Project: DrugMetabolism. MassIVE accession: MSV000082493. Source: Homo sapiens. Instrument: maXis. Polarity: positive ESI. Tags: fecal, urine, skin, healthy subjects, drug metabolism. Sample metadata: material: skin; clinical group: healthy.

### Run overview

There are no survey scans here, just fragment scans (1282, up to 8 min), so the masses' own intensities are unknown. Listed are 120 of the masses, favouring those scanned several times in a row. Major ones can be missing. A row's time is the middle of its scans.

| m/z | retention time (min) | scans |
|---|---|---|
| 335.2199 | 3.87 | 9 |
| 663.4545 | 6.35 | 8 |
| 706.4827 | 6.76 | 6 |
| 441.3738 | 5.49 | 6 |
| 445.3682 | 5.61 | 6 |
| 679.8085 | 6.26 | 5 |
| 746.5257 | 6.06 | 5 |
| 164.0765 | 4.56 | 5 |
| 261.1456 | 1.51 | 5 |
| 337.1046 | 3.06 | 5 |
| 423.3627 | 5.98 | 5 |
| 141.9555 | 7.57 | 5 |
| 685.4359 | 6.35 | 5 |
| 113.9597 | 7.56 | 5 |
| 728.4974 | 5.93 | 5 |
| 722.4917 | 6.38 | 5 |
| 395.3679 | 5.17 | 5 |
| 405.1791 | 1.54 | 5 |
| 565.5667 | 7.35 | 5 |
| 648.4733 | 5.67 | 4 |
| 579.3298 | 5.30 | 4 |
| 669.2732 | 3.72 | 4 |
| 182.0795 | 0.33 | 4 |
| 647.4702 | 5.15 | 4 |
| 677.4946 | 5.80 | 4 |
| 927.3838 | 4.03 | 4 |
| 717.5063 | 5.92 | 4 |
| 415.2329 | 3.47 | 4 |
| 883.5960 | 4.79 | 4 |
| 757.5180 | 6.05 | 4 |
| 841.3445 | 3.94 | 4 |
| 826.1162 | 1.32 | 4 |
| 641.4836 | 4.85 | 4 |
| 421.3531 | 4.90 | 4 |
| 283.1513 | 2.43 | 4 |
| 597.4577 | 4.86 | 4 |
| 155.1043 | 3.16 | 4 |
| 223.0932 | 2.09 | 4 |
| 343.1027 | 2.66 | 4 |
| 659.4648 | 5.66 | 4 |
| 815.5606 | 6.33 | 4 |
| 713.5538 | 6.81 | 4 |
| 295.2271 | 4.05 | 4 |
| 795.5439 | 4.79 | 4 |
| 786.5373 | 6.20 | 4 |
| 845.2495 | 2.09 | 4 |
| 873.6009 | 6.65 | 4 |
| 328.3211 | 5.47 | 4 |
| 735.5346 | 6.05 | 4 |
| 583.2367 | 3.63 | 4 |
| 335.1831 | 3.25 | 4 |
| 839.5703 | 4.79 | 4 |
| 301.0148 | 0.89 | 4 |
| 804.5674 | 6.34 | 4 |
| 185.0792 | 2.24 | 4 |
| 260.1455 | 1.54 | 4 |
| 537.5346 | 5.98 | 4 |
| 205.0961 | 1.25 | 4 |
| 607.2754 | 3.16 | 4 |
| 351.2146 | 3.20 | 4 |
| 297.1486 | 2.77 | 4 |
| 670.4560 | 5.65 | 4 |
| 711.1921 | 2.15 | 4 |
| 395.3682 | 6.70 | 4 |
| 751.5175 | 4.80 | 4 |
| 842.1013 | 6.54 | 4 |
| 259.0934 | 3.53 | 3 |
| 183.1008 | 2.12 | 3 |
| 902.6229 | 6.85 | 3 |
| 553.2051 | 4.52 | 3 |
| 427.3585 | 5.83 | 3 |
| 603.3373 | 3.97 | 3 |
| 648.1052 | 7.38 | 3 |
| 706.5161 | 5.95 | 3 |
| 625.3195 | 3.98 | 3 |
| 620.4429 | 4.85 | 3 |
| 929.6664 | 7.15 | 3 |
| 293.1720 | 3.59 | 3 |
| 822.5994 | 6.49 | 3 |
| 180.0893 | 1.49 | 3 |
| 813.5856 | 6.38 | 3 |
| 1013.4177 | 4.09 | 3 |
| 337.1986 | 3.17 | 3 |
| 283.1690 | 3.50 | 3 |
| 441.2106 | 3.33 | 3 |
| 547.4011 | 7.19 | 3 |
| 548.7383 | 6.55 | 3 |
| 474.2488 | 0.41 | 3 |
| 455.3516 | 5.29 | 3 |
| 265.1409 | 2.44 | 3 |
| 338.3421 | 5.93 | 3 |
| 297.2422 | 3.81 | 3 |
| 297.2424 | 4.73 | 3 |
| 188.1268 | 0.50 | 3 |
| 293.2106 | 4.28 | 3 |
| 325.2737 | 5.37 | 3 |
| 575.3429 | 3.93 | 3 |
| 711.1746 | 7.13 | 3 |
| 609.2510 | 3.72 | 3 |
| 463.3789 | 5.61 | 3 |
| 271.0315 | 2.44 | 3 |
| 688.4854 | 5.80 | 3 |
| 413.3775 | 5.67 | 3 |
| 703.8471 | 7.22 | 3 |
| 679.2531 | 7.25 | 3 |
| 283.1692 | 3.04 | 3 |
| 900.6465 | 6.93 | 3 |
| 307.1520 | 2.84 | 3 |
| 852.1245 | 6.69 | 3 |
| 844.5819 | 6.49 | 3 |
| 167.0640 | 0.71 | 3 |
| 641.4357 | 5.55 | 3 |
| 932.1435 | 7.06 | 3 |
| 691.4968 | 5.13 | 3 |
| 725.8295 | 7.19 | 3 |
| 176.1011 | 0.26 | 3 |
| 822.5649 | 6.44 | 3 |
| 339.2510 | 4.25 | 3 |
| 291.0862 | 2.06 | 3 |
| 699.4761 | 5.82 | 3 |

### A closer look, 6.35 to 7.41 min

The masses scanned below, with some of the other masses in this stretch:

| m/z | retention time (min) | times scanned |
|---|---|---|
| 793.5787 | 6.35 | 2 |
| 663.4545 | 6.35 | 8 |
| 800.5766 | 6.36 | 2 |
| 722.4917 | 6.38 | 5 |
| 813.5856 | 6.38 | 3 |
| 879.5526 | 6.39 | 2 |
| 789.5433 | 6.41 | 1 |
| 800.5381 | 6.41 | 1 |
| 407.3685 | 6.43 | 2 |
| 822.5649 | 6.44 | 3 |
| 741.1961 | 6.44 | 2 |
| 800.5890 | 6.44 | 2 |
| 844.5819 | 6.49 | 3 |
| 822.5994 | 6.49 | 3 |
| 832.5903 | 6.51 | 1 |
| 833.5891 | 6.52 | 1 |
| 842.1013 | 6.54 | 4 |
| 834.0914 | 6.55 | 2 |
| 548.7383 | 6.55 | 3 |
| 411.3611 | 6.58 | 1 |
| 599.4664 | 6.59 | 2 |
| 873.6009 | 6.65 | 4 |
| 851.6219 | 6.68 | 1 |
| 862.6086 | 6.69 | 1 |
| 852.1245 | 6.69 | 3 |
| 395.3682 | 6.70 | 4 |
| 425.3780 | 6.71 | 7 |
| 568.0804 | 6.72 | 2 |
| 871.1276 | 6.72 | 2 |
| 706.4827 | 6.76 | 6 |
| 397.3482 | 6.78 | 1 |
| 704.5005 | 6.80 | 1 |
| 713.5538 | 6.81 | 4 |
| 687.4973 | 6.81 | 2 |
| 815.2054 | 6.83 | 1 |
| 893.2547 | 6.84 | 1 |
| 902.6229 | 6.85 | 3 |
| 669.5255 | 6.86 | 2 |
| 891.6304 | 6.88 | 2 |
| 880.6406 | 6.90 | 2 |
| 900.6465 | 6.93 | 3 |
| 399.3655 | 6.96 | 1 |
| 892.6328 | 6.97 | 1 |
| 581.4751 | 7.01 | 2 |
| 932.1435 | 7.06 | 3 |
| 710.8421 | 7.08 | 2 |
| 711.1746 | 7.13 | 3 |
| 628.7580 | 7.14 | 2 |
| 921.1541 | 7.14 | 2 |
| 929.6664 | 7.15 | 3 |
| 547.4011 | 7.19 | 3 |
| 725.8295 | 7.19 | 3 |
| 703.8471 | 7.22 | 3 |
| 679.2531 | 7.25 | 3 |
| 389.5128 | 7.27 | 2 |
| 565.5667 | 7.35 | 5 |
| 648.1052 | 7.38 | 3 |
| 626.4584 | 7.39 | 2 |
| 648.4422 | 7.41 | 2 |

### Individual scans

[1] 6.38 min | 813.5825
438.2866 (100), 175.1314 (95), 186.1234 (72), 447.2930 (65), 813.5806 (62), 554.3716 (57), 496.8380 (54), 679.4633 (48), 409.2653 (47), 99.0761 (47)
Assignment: Ion formula probably C47H83NaO7P+. This ion alone may not settle the call.
Fragment ions:
813.5806 C47H83NaO7P+ precursor
447.2930 C25H45NaO3P+
175.1314 C9H19O3+

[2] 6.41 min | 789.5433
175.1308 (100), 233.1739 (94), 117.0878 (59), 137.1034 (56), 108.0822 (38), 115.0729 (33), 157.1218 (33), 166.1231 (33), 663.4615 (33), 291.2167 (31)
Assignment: Ion formula probably C46H78O8P+. This ion alone may not settle the call. Much of the strong signal is not assigned to this ion.

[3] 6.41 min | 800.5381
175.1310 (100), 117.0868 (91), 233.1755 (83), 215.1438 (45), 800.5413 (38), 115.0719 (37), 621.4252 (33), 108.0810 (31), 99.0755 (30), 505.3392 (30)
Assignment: By mass alone: 108.0810 C7H10N+. No formula scored well. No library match.

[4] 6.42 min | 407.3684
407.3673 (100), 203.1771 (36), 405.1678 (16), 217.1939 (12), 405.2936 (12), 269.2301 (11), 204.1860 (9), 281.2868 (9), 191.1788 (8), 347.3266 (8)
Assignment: The ion is C30H47+. This scan alone may not settle the call.

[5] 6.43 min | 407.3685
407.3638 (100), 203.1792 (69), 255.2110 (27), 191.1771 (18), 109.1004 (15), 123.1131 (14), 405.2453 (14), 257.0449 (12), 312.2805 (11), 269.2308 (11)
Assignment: The ion is C30H47+. This scan alone may not settle the call.

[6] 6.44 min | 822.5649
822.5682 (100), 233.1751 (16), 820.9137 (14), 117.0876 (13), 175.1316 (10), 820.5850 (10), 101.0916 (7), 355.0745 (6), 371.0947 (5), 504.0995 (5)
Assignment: No formula scored well. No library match.

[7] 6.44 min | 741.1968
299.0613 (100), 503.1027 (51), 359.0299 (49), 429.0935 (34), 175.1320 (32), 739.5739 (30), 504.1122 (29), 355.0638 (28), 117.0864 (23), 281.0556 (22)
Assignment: Reads as siloxane background ion. This scan alone may not settle the call.

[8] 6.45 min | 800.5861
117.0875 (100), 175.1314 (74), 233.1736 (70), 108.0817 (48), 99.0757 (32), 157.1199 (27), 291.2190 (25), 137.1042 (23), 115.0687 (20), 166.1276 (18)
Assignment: By mass alone: 108.0817 C7H10N+. No formula scored well. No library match.

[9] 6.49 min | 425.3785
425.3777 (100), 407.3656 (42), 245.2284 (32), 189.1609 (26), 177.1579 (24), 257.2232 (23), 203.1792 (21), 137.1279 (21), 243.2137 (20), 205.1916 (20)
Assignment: The ion is C30H49O+.

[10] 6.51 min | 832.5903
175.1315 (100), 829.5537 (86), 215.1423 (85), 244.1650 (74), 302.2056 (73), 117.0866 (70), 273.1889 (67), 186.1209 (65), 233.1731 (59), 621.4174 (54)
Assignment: Tentatively the lipid PC 40:7 (C48H82NO8P, [M+H]+). This scan alone may not settle the call.
Fragment ions:
233.1731 C12H25O4+
215.1423 C15H19O+
175.1315 C9H19O3+

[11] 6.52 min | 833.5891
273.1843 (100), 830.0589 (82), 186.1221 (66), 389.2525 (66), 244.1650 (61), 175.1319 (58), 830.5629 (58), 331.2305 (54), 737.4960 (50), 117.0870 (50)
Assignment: Tentatively the lipid PC 40:7 (C48H82NO8P, [M+H]+). The selected precursor is its M+1 isotope peak.

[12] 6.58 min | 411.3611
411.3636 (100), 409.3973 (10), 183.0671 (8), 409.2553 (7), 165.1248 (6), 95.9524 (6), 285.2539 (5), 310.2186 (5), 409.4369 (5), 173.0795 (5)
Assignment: Ion formula probably C29H47O+. This scan alone may not settle the call.

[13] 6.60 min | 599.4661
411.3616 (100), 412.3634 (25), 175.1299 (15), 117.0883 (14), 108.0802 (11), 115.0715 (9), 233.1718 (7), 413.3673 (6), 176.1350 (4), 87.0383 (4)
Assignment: Ion formula probably C38H63O5+. This scan alone may not settle the call.
Possible structures for C38H62O5 [M+H]+ (probability):
CCC(CCC(C)C1CCC2C3C(=O)C=C4CC(OC(=O)CCCCCCCC(=O)O)CCC4(C)C3CCC12C)C(C)C (in silico) (0.10)
not listed (0.90)
Fragment ions:
411.3616 C29H47O+
233.1718 C12H25O4+

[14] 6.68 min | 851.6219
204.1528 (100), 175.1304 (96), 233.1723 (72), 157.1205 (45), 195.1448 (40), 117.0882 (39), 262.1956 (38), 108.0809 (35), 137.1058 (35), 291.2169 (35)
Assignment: Ion formula probably C48H88N2O8P+. This ion alone may not settle the call.
Fragment ions:
233.1723 C12H25O4+
175.1304 C9H19O3+
157.1205 C9H17O2+
137.1058 C8H13N2+
108.0809 C7H10N+

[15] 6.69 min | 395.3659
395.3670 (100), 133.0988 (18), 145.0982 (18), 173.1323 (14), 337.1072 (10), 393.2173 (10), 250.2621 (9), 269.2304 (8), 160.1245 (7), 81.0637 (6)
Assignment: Ion formula probably C29H47+. This scan alone may not settle the call.

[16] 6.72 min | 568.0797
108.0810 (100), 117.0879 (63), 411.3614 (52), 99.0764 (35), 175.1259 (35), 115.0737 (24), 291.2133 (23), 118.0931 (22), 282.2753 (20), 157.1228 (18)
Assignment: By mass alone: 108.0810 C7H10N+. No formula scored well. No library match.

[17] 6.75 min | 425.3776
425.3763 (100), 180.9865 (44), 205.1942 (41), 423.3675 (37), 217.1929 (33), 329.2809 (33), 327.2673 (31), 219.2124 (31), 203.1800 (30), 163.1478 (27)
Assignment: Ion formula probably C30H49O+.

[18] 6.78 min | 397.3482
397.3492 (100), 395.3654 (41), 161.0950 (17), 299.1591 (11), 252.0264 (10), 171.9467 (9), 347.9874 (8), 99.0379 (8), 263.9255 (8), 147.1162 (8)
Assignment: Ion formula probably C28H45O+. This scan alone may not settle the call.

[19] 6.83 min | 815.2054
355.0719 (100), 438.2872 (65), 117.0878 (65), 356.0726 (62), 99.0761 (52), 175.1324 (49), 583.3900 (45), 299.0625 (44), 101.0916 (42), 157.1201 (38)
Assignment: Reads as siloxane background ion. This scan alone may not settle the call.

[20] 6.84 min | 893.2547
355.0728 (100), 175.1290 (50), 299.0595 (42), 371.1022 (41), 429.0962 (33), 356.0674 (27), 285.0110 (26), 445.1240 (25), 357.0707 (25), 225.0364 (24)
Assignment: Reads as siloxane background ion. This scan alone may not settle the call.

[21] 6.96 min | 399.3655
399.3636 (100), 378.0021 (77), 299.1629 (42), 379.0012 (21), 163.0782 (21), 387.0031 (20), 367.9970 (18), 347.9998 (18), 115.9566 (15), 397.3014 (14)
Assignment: Ion formula probably C28H47O+. This scan alone may not settle the call.

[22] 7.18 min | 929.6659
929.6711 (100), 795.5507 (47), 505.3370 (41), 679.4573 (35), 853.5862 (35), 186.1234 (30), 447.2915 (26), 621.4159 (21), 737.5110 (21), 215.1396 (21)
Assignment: No formula scored well. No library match.

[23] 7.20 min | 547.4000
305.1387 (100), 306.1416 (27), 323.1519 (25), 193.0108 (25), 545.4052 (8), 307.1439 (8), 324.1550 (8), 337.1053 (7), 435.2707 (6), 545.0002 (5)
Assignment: C33H55O6+; most likely C33H54O6 as [M+H]+. No structure assigned. Likely class: Benzene and substituted derivatives.
Fragment ions:
435.2707 C25H39O6+
305.1387 C17H21O5+
193.0108 C9H5O5+

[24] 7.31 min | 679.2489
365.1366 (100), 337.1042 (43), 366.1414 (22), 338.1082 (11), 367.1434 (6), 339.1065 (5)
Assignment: Tentative formulas, best first: C29H43O18+, score 0.10. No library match.

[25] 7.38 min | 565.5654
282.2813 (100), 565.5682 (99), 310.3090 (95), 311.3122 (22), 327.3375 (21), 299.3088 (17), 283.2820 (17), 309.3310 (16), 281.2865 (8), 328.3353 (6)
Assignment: The ion is C36H73N2O2+. This scan alone may not settle the call.

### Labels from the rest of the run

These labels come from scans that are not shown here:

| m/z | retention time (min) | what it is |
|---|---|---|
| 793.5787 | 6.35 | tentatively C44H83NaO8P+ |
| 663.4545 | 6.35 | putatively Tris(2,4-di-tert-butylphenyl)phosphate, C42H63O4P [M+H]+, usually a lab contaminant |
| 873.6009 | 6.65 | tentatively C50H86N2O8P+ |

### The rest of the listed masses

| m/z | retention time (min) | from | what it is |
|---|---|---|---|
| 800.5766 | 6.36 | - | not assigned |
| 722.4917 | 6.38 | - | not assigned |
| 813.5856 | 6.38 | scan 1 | tentatively C47H83NaO7P+ |
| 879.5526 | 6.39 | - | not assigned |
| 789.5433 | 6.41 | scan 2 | tentatively C46H78O8P+ (the spectrum may be mixed) |
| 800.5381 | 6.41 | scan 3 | not assigned |
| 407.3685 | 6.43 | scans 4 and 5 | probably C30H47+ |
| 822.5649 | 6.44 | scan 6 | not assigned |
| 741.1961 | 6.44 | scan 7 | probably a siloxane background ion |
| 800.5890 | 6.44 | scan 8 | not assigned |
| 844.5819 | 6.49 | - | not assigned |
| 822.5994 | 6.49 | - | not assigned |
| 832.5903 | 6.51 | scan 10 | tentatively PC 40:7, C48H82NO8P [M+H]+ |
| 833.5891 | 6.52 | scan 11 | perhaps an isotope peak of C48H83NO8P+ |
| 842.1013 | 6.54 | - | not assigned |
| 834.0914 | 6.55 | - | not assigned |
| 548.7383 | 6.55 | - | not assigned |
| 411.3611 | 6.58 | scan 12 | tentatively C29H47O+ |
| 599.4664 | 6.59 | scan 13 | tentatively C38H63O5+ |
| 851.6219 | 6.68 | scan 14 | tentatively C48H88N2O8P+ |
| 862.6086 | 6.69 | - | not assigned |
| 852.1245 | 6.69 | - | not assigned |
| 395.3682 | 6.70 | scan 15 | tentatively C29H47+ |
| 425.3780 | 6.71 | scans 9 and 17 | probably C30H49O+ |
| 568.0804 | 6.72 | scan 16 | not assigned |
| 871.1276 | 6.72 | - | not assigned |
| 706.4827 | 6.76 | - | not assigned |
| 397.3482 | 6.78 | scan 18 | tentatively C28H45O+ |
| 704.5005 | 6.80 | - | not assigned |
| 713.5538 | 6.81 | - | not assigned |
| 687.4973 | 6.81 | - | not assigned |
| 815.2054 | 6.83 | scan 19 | probably a siloxane background ion |
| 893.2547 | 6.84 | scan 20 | probably a siloxane background ion |
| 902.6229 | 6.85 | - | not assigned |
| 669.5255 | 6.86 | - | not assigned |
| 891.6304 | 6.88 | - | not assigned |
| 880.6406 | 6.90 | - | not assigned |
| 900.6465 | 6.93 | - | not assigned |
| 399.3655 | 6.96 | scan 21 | tentatively C28H47O+ |
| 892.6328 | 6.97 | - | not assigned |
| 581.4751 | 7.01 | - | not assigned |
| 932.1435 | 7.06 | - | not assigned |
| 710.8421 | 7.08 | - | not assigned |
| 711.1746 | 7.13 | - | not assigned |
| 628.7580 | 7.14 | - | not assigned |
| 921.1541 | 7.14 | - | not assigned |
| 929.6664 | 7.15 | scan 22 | not assigned |
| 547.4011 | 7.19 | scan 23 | probably C33H54O6 [M+H]+ |
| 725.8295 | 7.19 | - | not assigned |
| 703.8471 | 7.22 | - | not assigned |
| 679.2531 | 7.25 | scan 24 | not assigned |
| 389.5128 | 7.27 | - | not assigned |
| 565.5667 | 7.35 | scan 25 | probably C36H73N2O2+ |
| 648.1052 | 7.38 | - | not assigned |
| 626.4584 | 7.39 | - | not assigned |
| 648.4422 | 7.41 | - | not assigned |